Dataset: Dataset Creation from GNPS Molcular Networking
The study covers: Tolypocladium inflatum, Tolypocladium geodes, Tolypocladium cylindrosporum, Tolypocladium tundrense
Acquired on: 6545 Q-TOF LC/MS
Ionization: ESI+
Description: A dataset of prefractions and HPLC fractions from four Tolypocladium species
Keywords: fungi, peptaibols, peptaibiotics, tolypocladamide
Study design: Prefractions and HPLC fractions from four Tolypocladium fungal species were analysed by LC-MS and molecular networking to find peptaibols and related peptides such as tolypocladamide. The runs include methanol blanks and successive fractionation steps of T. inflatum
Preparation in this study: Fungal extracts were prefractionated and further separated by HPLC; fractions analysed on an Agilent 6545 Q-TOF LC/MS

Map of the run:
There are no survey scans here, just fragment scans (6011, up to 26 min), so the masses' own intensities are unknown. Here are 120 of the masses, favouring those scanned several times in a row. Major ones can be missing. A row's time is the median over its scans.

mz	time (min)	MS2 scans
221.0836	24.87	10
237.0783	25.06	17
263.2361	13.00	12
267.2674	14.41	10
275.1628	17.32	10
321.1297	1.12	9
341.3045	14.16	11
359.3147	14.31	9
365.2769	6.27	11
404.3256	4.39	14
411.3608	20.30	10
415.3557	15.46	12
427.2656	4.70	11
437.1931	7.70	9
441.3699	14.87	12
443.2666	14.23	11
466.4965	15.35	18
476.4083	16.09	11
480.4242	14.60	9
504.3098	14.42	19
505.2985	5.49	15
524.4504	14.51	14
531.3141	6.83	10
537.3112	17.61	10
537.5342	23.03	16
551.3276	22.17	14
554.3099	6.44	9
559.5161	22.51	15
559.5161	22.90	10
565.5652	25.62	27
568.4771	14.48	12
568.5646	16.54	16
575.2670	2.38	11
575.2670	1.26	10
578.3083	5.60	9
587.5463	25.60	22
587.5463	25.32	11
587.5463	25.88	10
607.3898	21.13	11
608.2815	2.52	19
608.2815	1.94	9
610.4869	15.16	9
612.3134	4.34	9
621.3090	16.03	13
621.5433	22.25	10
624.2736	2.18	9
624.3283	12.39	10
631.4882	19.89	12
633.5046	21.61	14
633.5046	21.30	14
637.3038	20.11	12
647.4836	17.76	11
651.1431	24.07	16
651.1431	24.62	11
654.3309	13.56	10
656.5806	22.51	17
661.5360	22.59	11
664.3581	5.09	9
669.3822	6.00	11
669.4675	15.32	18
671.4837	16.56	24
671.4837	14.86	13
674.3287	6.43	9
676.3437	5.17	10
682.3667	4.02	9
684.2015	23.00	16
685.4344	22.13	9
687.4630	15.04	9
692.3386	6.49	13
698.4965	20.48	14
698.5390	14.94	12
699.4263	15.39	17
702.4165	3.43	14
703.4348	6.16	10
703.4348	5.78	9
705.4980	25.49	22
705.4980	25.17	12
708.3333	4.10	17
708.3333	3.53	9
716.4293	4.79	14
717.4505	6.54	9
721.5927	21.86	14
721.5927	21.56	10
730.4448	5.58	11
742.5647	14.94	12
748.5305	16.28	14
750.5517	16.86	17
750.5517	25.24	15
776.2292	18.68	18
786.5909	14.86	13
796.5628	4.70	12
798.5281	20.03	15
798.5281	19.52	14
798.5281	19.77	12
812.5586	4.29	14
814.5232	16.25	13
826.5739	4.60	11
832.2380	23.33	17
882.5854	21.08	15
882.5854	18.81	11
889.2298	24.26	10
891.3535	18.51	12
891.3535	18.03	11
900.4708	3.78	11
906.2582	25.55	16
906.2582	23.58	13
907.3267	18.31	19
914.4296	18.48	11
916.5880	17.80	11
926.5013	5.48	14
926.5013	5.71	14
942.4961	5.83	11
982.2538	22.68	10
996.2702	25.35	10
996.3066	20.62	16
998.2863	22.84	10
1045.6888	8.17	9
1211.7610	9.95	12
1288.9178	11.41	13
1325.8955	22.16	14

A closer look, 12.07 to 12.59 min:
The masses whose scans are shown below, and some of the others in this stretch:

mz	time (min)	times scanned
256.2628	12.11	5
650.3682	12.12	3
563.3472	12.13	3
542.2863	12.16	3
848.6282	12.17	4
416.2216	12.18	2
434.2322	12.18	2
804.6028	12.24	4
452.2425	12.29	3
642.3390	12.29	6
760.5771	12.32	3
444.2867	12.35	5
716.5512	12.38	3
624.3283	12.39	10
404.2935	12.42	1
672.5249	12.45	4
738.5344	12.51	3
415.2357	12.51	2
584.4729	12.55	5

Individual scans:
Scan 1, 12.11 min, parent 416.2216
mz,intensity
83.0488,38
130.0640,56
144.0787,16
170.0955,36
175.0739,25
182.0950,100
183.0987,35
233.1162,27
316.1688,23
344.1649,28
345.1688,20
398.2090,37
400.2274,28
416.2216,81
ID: Ion formula probably C27H30NO3+.
Fragment ions:
- m/z 83.0488 C5H7O+
- m/z 130.0640 C9H8N+
- m/z 170.0955 C12H12N+
- m/z 182.0950 C13H12N+
- m/z 233.1162 C14H17O3+ loss of C13H13N
- m/z 316.1688 C22H22NO+ loss of C5H8O2
- m/z 344.1649 C23H22NO2+ loss of C4H8O
- m/z 398.2090 C27H28NO2+ loss of H2O
- m/z 416.2216 C27H30NO3+ (precursor)
Chance of each structure:
- CC1(C)OC23CCC4(C)C(O)(CCC5Cc6c([nH]c7ccccc67)C54C)C2=CC(=O)C1O3 as [M+H-H2O]+, p=0.19
- Paspalinine-13-ene, CC1(C)OC23CCC4(C)C(=CCC5Cc6c([nH]c7ccccc67)C54C)C2=CC(=O)C1O3 as [M+H]+, p=0.07
- none of these, p=0.74

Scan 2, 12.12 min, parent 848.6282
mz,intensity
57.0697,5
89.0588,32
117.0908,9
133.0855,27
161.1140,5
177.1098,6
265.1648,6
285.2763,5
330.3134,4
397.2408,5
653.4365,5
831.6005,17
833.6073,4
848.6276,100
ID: Ion formula probably C42H90NO15+.
Fragment ions:
- m/z 57.0697 C4H9+
- m/z 89.0588 C4H9O2+
- m/z 117.0908 C6H13O2+
- m/z 133.0855 C6H13O3+
- m/z 265.1648 C12H25O6+
- m/z 330.3134 C23H40N+
- m/z 397.2408 C18H37O9+
- m/z 831.6005 C42H87O15+ loss of NH3
- m/z 848.6276 C42H90NO15+ (precursor)
Chance of each structure for C42H86O15 [M+NH4]+:
- CCCCCCCCCCCCCCOCCOCCOCCOCCOCCOCCOCCOCCOCCOCCOCCOCCOCCOCCO, p=0.36
- none of these, p=0.64

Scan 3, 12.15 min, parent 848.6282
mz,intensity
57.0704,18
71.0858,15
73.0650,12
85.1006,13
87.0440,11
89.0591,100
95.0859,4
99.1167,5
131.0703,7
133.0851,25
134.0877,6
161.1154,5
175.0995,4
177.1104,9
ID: C42H90NO15+; most likely C42H86O15 as [M+NH4]+. No structure assigned. Likely class: Organooxygen compounds.
Fragment ions:
- m/z 57.0704 C4H9+
- m/z 71.0858 C5H11+
- m/z 73.0650 C4H9O+
- m/z 85.1006 C6H13+
- m/z 87.0440 C4H7O2+
- m/z 89.0591 C4H9O2+
- m/z 99.1167 C7H15+
- m/z 131.0703 C6H11O3+
- m/z 133.0851 C6H13O3+

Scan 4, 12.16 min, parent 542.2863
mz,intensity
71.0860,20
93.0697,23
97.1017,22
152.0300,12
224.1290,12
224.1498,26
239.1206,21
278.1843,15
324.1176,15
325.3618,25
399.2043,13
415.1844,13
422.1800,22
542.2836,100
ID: Low-mass fragments fit 97.1017 C7H13+, 93.0697 C7H9+, 71.0860 C5H11+.

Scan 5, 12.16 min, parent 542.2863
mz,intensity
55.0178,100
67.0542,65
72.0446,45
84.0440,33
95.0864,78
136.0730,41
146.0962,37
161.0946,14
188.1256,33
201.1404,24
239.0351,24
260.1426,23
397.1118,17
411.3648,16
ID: Low-mass fragments fit 146.0962 C10H12N+, 95.0864 C7H11+, 84.0440 C4H6NO+, 72.0446 C3H6NO+, 67.0542 C5H7+, 55.0178 C3H3O+. Possible markers: 84.0440 (glutamate or glutamine fragment).

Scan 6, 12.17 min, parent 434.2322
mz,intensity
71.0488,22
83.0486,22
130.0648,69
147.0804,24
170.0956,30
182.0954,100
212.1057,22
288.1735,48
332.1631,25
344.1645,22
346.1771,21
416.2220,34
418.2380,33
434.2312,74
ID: The ion is C27H32NO4+.
Fragment ions:
- m/z 71.0488 C4H7O+
- m/z 83.0486 C5H7O+
- m/z 130.0648 C9H8N+
- m/z 147.0804 C10H11O+
- m/z 170.0956 C12H12N+
- m/z 182.0954 C13H12N+
- m/z 212.1057 C14H14NO+
- m/z 288.1735 C21H22N+ loss of C6H10O4
- m/z 332.1631 C22H22NO2+ loss of C5H10O2
- m/z 344.1645 C23H22NO2+ loss of C4H10O2
- m/z 416.2220 C27H30NO3+ loss of H2O
- m/z 434.2312 C27H32NO4+ (precursor)

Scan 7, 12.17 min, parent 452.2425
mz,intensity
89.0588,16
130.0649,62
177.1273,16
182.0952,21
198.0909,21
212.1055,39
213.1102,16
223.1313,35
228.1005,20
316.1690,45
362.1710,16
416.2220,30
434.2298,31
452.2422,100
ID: Ion formula probably C27H34NO5+.
Fragment ions:
- m/z 130.0649 C9H8N+
- m/z 177.1273 C12H17O+
- m/z 182.0952 C13H12N+
- m/z 198.0909 C13H12NO+
- m/z 212.1055 C14H14NO+
- m/z 223.1313 C13H19O3+
- m/z 228.1005 C14H14NO2+
- m/z 316.1690 C22H22NO+ loss of C5H12O4
- m/z 416.2220 C27H30NO3+ loss of 2 H2O
- m/z 434.2298 C27H32NO4+ loss of H2O
- m/z 452.2422 C27H34NO5+ (precursor)

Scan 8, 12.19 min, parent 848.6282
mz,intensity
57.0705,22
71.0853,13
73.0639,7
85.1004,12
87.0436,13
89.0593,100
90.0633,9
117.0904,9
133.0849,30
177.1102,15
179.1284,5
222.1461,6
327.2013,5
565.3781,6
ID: C42H90NO15+; most likely C42H86O15 as [M+NH4]+. No structure assigned. Likely class: Organooxygen compounds.
Fragment ions:
- m/z 57.0705 C4H9+
- m/z 71.0853 C5H11+
- m/z 73.0639 C4H9O+
- m/z 85.1004 C6H13+
- m/z 87.0436 C4H7O2+
- m/z 89.0593 C4H9O2+
- m/z 117.0904 C6H13O2+
- m/z 133.0849 C6H13O3+
- m/z 179.1284 C8H19O4+
- m/z 327.2013 C14H31O8+

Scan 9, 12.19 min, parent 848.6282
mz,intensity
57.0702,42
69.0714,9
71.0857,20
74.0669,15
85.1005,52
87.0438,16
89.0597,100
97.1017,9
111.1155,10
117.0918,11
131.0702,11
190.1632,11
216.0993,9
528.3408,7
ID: Likely CCCCCCCCCCCCCCOCCOCCOCCOCCOCCOCCOCCOCCOCCOCCOCCOCCOCCOCCO or a close isomer (C42H86O15, [M+NH4]+).
Fragment ions:
- m/z 57.0702 C4H9+
- m/z 71.0857 C5H11+
- m/z 85.1005 C6H13+
- m/z 87.0438 C4H7O2+
- m/z 89.0597 C4H9O2+
- m/z 97.1017 C7H13+
- m/z 117.0918 C6H13O2+
- m/z 131.0702 C6H11O3+

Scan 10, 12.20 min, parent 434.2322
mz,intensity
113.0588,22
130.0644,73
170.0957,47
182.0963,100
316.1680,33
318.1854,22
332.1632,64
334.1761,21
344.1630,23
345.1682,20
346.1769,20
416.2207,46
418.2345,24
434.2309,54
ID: C27H32NO4+; most likely C27H31NO4 as [M+H]+. No structure assigned.
Fragment ions:
- m/z 113.0588 C6H9O2+
- m/z 130.0644 C9H8N+
- m/z 170.0957 C12H12N+
- m/z 182.0963 C13H12N+
- m/z 316.1680 C22H22NO+ loss of C5H10O3
- m/z 318.1854 C22H24NO+ loss of C5H8O3
- m/z 332.1632 C22H22NO2+ loss of C5H10O2
- m/z 344.1630 C23H22NO2+ loss of C4H10O2
- m/z 416.2207 C27H30NO3+ loss of H2O
- m/z 434.2309 C27H32NO4+ (precursor)
Chance of each structure for C27H31NO4 [M+H]+:
- CC1(C)OC23CCC4(C)C(O)(CCC5Cc6c([nH]c7ccccc67)C54C)C2=CC(=O)C1O3, p=0.19
- CC(C)(O)C1OC2CCC3(C)C4(OC4CC4Cc5c([nH]c6ccccc56)C43C)C2=CC1=O (in silico), p=0.03
- none of these, p=0.78

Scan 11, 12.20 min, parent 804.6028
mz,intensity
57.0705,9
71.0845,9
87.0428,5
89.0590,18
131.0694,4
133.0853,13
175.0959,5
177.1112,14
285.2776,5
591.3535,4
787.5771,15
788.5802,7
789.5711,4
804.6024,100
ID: Tentatively CCCCCCCCCCCCCCOCCOCCOCCOCCOCCOCCOCCOCCOCCOCCOCCOCCOCCO or a related isomer (C40H82O14, [M+NH4]+).
Fragment ions:
- m/z 57.0705 C4H9+
- m/z 71.0845 C5H11+
- m/z 89.0590 C4H9O2+
- m/z 131.0694 C6H11O3+
- m/z 133.0853 C6H13O3+
- m/z 175.0959 C8H15O4+
- m/z 177.1112 C8H17O4+
- m/z 285.2776 C18H37O2+
- m/z 787.5771 C40H83O14+ loss of NH3
- m/z 804.6024 C40H86NO14+ (precursor)

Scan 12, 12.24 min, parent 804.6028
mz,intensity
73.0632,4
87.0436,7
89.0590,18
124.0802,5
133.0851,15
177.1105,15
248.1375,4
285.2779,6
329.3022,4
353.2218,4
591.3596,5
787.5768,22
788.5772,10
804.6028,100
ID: Ion formula probably C40H86NO14+.
Fragment ions:
- m/z 87.0436 C4H7O2+
- m/z 89.0590 C4H9O2+
- m/z 133.0851 C6H13O3+
- m/z 285.2779 C18H37O2+
- m/z 591.3596 C26H55O14+
- m/z 787.5768 C40H83O14+ loss of NH3
- m/z 804.6028 C40H86NO14+ (precursor)
Chance of each structure for C40H82O14 [M+NH4]+:
- CCCCCCCCCCCCCCOCCOCCOCCOCCOCCOCCOCCOCCOCCOCCOCCOCCOCCO, p=0.29
- none of these, p=0.71

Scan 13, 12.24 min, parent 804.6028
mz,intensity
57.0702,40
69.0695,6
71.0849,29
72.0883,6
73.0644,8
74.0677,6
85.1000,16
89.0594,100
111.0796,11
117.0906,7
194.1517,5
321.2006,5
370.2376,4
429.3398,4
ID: C40H86NO14+; most likely C40H82O14 as [M+NH4]+. No structure assigned. Likely class: Organooxygen compounds.
Fragment ions:
- m/z 57.0702 C4H9+
- m/z 69.0695 C5H9+
- m/z 71.0849 C5H11+
- m/z 73.0644 C4H9O+
- m/z 85.1000 C6H13+
- m/z 89.0594 C4H9O2+
- m/z 111.0796 C7H11O+
- m/z 117.0906 C6H13O2+
- m/z 370.2376 C23H32NO3+

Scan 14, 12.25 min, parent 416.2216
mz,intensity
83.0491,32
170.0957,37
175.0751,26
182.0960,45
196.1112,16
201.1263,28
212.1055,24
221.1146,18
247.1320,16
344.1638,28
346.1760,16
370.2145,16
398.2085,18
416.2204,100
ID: Elutes with scan 10, and the two masses fit one molecule, C27H31NO4, as [M+H]+ there and [M+H-H2O]+ here. That would make the ion C27H30NO3+.
Fragment ions:
- m/z 83.0491 C5H7O+
- m/z 170.0957 C12H12N+
- m/z 175.0751 C11H11O2+
- m/z 182.0960 C13H12N+
- m/z 196.1112 C14H14N+
- m/z 201.1263 C14H17O+
- m/z 212.1055 C14H14NO+
- m/z 247.1320 C15H19O3+ loss of C12H11N
- m/z 344.1638 C23H22NO2+ loss of C4H8O
- m/z 370.2145 C26H28NO+ loss of CH2O2
- m/z 398.2085 C27H28NO2+ loss of H2O
- m/z 416.2204 C27H30NO3+ (precursor)

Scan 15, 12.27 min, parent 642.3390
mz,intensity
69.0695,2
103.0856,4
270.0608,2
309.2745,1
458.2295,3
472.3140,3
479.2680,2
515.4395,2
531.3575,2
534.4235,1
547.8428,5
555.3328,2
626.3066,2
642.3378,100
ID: Low-mass fragments fit 103.0856 C4H11N2O+, 69.0695 C5H9+.

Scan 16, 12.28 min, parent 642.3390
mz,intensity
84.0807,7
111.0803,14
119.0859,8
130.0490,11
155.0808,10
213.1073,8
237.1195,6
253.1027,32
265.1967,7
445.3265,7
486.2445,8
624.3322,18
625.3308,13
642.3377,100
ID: Low-mass fragments fit 130.0490 C5H8NO3+, 119.0859 C9H11+, 84.0807 C5H10N+. Possible markers: 84.0807 (lysine or pipecolate immonium).

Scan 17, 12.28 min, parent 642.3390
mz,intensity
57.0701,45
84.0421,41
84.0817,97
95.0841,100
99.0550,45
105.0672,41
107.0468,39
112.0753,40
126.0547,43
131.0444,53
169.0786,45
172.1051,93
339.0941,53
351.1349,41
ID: Low-mass fragments fit 99.0550 C4H7N2O+, 57.0701 C4H9+.

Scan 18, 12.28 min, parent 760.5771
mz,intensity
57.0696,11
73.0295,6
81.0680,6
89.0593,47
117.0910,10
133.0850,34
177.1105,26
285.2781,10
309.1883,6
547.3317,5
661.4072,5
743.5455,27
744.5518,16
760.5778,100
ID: C38H82NO13+; most likely C38H78O13 as [M+NH4]+. No structure assigned. Likely class: Organooxygen compounds.
Fragment ions:
- m/z 57.0696 C4H9+
- m/z 89.0593 C4H9O2+
- m/z 117.0910 C6H13O2+
- m/z 133.0850 C6H13O3+
- m/z 285.2781 C18H37O2+
- m/z 547.3317 C24H51O13+
- m/z 760.5778 C38H82NO13+ (precursor)
Chance of each structure for C38H78O13 [M+NH4]+:
- CCCCCCCCCCCCCCOCCOCCOCCOCCOCCOCCOCCOCCOCCOCCOCCOCCO, p=0.40
- none of these, p=0.60

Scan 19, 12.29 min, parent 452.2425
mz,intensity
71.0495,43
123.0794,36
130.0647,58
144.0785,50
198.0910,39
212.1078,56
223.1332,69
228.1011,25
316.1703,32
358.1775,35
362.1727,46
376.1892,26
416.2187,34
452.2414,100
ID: Ion formula probably C27H34NO5+.
Fragment ions:
- m/z 71.0495 C4H7O+
- m/z 123.0794 C8H11O+
- m/z 130.0647 C9H8N+
- m/z 198.0910 C13H12NO+
- m/z 212.1078 C14H14NO+
- m/z 223.1332 C13H19O3+
- m/z 228.1011 C14H14NO2+
- m/z 316.1703 C22H22NO+ loss of C5H12O4
- m/z 362.1727 C23H24NO3+ loss of C4H10O2
- m/z 376.1892 C24H26NO3+ loss of C3H8O2
- m/z 452.2414 C27H34NO5+ (precursor)

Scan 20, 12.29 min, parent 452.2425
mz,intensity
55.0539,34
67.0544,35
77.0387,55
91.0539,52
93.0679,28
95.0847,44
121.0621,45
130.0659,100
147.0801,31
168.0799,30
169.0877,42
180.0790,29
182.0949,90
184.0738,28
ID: Ion formula probably C27H34NO5+. A better scan would help confirm this.
Fragment ions:
- m/z 55.0539 C4H7+
- m/z 67.0544 C5H7+
- m/z 77.0387 C6H5+
- m/z 91.0539 C7H7+
- m/z 95.0847 C7H11+
- m/z 130.0659 C9H8N+
- m/z 147.0801 C10H11O+
- m/z 168.0799 C12H10N+
- m/z 169.0877 C12H11N+•
- m/z 180.0790 C10H12O3+•

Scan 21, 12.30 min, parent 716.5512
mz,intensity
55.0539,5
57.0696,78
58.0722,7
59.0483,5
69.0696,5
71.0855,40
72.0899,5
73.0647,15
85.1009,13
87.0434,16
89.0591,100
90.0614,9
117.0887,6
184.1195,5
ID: Tentatively CCCCCCCCCCCCCCOCCOCCOCCOCCOCCOCCOCCOCCOCCOCCOCCO or a related isomer (C36H74O12, [M+NH4]+). Likely class: Organooxygen compounds.
Fragment ions:
- m/z 55.0539 C4H7+
- m/z 57.0696 C4H9+
- m/z 59.0483 C3H7O+
- m/z 69.0696 C5H9+
- m/z 71.0855 C5H11+
- m/z 73.0647 C4H9O+
- m/z 85.1009 C6H13+
- m/z 87.0434 C4H7O2+
- m/z 89.0591 C4H9O2+
Chance of each structure for C36H74O12 [M+NH4]+:
- CCCCCCCCCCCCCCOCCOCCOCCOCCOCCOCCOCCOCCOCCOCCOCCO, p=0.41
- none of these, p=0.59

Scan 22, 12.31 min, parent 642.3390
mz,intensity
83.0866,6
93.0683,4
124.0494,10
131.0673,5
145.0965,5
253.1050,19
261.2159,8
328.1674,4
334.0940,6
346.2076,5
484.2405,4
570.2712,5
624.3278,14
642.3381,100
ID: Candidate ion formulas, none certain: C34H48N3O9+ 0.10. Losses from the precursor: H2O to 624.3278. Low-mass fragments fit 145.0965 C6H13N2O2+.

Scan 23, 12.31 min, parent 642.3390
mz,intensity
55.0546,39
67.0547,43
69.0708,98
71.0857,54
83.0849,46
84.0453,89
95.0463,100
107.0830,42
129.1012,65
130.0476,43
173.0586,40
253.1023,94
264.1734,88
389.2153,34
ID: Low-mass fragments fit 84.0453 C4H6NO+, 83.0849 C6H11+, 71.0857 C5H11+, 69.0708 C5H9+, 67.0547 C5H7+, 55.0546 C4H7+. Possible markers: 84.0453 (glutamate or glutamine fragment).

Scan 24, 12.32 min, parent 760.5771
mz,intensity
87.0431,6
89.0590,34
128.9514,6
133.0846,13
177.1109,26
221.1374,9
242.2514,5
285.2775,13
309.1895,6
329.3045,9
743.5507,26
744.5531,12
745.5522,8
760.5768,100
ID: C38H82NO13+; most likely C38H78O13 as [M+NH4]+. No structure assigned.
Fragment ions:
- m/z 87.0431 C4H7O2+
- m/z 89.0590 C4H9O2+
- m/z 177.1109 C8H17O4+
- m/z 221.1374 C10H21O5+
- m/z 285.2775 C18H37O2+
- m/z 309.1895 C14H29O7+
- m/z 329.3045 C20H41O3+
- m/z 743.5507 C38H79O13+ loss of NH3
- m/z 760.5768 C38H82NO13+ (precursor)
Chance of each structure for C38H78O13 [M+NH4]+:
- CCCCCCCCCCCCCCOCCOCCOCCOCCOCCOCCOCCOCCOCCOCCOCCOCCO, p=0.29
- none of these, p=0.71

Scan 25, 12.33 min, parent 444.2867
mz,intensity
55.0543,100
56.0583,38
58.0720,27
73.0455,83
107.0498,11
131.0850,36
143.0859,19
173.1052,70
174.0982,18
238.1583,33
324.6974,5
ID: Low-mass fragments fit 143.0859 C11H11+, 131.0850 C10H11+, 107.0498 C7H7O+, 55.0543 C4H7+.

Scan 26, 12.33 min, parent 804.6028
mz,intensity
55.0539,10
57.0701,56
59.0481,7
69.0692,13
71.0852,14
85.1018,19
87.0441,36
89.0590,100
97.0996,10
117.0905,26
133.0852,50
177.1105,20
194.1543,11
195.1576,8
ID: Tentatively CCCCCCCCCCCCCCOCCOCCOCCOCCOCCOCCOCCOCCOCCOCCOCCOCCOCCO or a related isomer (C40H82O14, [M+NH4]+). Likely class: Organooxygen compounds.
Fragment ions:
- m/z 55.0539 C4H7+
- m/z 57.0701 C4H9+
- m/z 59.0481 C3H7O+
- m/z 69.0692 C5H9+
- m/z 71.0852 C5H11+
- m/z 85.1018 C6H13+
- m/z 87.0441 C4H7O2+
- m/z 89.0590 C4H9O2+
- m/z 117.0905 C6H13O2+
- m/z 133.0852 C6H13O3+
- m/z 194.1543 C12H20NO+
Chance of each structure for C40H82O14 [M+NH4]+:
- CCCCCCCCCCCCCCOCCOCCOCCOCCOCCOCCOCCOCCOCCOCCOCCOCCOCCO, p=0.33
- none of these, p=0.67

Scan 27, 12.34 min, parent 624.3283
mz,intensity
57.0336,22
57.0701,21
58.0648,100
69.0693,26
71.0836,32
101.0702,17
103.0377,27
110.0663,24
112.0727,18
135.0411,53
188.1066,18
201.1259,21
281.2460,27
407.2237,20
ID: Low-mass fragments fit 101.0702 C4H9N2O+, 69.0693 C5H9+, 58.0648 C3H8N+, 57.0701 C4H9+, 57.0336 C3H5O+.

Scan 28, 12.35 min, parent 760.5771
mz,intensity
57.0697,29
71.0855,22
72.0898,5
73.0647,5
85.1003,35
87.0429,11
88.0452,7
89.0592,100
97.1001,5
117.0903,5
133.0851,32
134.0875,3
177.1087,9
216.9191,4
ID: Tentatively CCCCCCCCCCCCCCOCCOCCOCCOCCOCCOCCOCCOCCOCCOCCOCCOCCO or a related isomer (C38H78O13, [M+NH4]+). Likely class: Organooxygen compounds.
Fragment ions:
- m/z 57.0697 C4H9+
- m/z 71.0855 C5H11+
- m/z 73.0647 C4H9O+
- m/z 85.1003 C6H13+
- m/z 87.0429 C4H7O2+
- m/z 89.0592 C4H9O2+
- m/z 97.1001 C7H13+
- m/z 117.0903 C6H13O2+
- m/z 133.0851 C6H13O3+
Chance of each structure for C38H78O13 [M+NH4]+:
- CCCCCCCCCCCCCCOCCOCCOCCOCCOCCOCCOCCOCCOCCOCCOCCOCCO, p=0.45
- none of these, p=0.55

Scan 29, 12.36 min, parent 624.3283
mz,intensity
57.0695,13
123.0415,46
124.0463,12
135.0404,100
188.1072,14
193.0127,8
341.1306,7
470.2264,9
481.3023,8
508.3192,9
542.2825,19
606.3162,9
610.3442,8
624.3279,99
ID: Precursor ion composition C33H44F2N7OS+; no structure assigned.
Fragment ions:
- m/z 57.0695 C4H9+
- m/z 193.0127 C10H6FOS+
- m/z 542.2825 C31H34F2N7+
- m/z 606.3162 C33H42F2N7S+ loss of H2O
- m/z 624.3279 C33H44F2N7OS+ (precursor)

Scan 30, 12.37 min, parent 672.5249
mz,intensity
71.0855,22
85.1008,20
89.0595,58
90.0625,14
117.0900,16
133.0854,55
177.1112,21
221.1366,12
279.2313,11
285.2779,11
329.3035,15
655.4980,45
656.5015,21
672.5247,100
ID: Tentatively CCCCCCCCCCCCCCOCCOCCOCCOCCOCCOCCOCCOCCOCCOCCO or a related isomer (C34H70O11, [M+NH4]+). Likely class: Organooxygen compounds.
Fragment ions:
- m/z 71.0855 C5H11+
- m/z 85.1008 C6H13+
- m/z 89.0595 C4H9O2+
- m/z 117.0900 C6H13O2+
- m/z 133.0854 C6H13O3+
- m/z 177.1112 C8H17O4+
- m/z 221.1366 C10H21O5+
- m/z 279.2313 C18H31O2+
- m/z 285.2779 C18H37O2+
- m/z 329.3035 C20H41O3+
- m/z 655.4980 C34H71O11+ loss of NH3
- m/z 672.5247 C34H74NO11+ (precursor)
Chance of each structure for C34H70O11 [M+NH4]+:
- CCCCCCCCCCCCCCOCCOCCOCCOCCOCCOCCOCCOCCOCCOCCO, p=0.38
- CCCCCCCOCCOCCOCCOCCOCCOCCOCCOCCOCCOCCOCCCCCCC, p=0.17
- CCCCCCCCOCCOCCOCCOCCOCCOCCOCCOCCOCCOCCOCCCCCC, p=0.06
- none of these, p=0.39

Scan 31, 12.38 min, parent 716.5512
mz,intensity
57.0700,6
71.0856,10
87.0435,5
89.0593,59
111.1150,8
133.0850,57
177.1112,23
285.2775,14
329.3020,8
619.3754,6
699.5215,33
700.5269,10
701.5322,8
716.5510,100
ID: C36H78NO12+; most likely C36H74O12 as [M+NH4]+. No structure assigned.
Fragment ions:
- m/z 57.0700 C4H9+
- m/z 71.0856 C5H11+
- m/z 87.0435 C4H7O2+
- m/z 89.0593 C4H9O2+
- m/z 133.0850 C6H13O3+
- m/z 177.1112 C8H17O4+
- m/z 285.2775 C18H37O2+
- m/z 699.5215 C36H75O12+ loss of NH3
- m/z 716.5510 C36H78NO12+ (precursor)
Chance of each structure for C36H74O12 [M+NH4]+:
- CCCCCCCCCCCCCCOCCOCCOCCOCCOCCOCCOCCOCCOCCOCCOCCO, p=0.15
- none of these, p=0.85

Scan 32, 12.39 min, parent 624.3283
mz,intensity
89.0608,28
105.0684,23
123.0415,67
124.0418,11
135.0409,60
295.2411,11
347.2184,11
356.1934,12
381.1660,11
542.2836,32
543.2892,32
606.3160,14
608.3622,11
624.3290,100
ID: Losses from the precursor: H2O to 606.3160.

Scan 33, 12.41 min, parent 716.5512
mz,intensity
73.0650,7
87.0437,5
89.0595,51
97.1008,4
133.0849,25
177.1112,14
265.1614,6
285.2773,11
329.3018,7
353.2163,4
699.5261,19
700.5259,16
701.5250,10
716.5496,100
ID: C36H78NO12+; most likely C36H74O12 as [M+NH4]+. No structure assigned. Likely class: Organooxygen compounds.
Fragment ions:
- m/z 73.0650 C4H9O+
- m/z 87.0437 C4H7O2+
- m/z 89.0595 C4H9O2+
- m/z 97.1008 C7H13+
- m/z 133.0849 C6H13O3+
- m/z 177.1112 C8H17O4+
- m/z 285.2773 C18H37O2+
- m/z 353.2163 C16H33O8+
- m/z 699.5261 C36H75O12+ loss of NH3
- m/z 716.5496 C36H78NO12+ (precursor)
Chance of each structure for C36H74O12 [M+NH4]+:
- CCCCCCCCCCCCCCOCCOCCOCCOCCOCCOCCOCCOCCOCCOCCOCCO, p=0.45
- none of these, p=0.55

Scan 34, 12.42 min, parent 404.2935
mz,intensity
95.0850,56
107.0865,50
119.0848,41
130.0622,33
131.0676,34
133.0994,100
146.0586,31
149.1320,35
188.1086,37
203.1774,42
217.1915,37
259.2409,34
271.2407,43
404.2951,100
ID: Low-mass fragments fit 149.1320 C11H17+, 119.0848 C9H11+, 95.0850 C7H11+.

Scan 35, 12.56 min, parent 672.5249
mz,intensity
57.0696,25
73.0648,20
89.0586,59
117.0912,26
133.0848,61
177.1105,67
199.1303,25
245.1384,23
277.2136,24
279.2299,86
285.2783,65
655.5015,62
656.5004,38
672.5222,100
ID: Ion formula probably C34H74NO11+.
Fragment ions:
- m/z 57.0696 C4H9+
- m/z 73.0648 C4H9O+
- m/z 89.0586 C4H9O2+
- m/z 117.0912 C6H13O2+
- m/z 133.0848 C6H13O3+
- m/z 245.1384 C12H21O5+
- m/z 279.2299 C18H31O2+
- m/z 285.2783 C18H37O2+
- m/z 655.5015 C34H71O11+ loss of NH3
- m/z 672.5222 C34H74NO11+ (precursor)
Chance of each structure for C34H70O11 [M+NH4]+:
- CCCCCCCCCCCCCCOCCOCCOCCOCCOCCOCCOCCOCCOCCOCCO, p=0.29
- CCCCCCCOCCOCCOCCOCCOCCOCCOCCOCCOCCOCCOCCCCCCC, p=0.04
- none of these, p=0.67

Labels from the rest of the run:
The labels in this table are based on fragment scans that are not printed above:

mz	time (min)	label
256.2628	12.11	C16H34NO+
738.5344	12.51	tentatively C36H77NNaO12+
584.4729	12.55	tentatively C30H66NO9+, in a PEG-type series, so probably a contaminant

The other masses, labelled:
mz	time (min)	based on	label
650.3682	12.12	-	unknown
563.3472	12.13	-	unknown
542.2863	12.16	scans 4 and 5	unknown
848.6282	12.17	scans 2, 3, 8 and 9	likely CCCCCCCCCCCCCCOCCOCCOCCOCCOCCOCCOCCOCCOCCOCCOCCOCCOCCOCCO or an isomer, C42H86O15 [M+NH4]+, usually a lab contaminant
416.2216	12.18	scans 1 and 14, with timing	probably [M+H-H2O]+ of the molecule that gives 434.2322 (C27H31NO4)
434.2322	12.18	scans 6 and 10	probably C27H31NO4 [M+H]+
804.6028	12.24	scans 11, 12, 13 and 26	tentatively CCCCCCCCCCCCCCOCCOCCOCCOCCOCCOCCOCCOCCOCCOCCOCCOCCOCCO or an isomer, C40H82O14 [M+NH4]+, usually a lab contaminant
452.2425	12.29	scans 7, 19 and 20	tentatively C27H34NO5+
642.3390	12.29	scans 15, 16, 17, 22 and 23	unknown
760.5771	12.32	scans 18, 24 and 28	tentatively CCCCCCCCCCCCCCOCCOCCOCCOCCOCCOCCOCCOCCOCCOCCOCCOCCO or an isomer, C38H78O13 [M+NH4]+, usually a lab contaminant
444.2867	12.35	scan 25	unknown
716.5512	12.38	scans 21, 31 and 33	tentatively CCCCCCCCCCCCCCOCCOCCOCCOCCOCCOCCOCCOCCOCCOCCOCCO or an isomer, C36H74O12 [M+NH4]+, usually a lab contaminant
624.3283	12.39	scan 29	C33H44F2N7OS+
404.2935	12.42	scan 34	unknown
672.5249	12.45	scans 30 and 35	tentatively CCCCCCCCCCCCCCOCCOCCOCCOCCOCCOCCOCCOCCOCCOCCO or an isomer, C34H70O11 [M+NH4]+, usually a lab contaminant
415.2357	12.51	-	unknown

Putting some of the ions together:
- At 12.18 min, 2 masses probably come from one molecule, C27H31NO4: 434.2322 [M+H]+ and 416.2216 [M+H-H2O]+.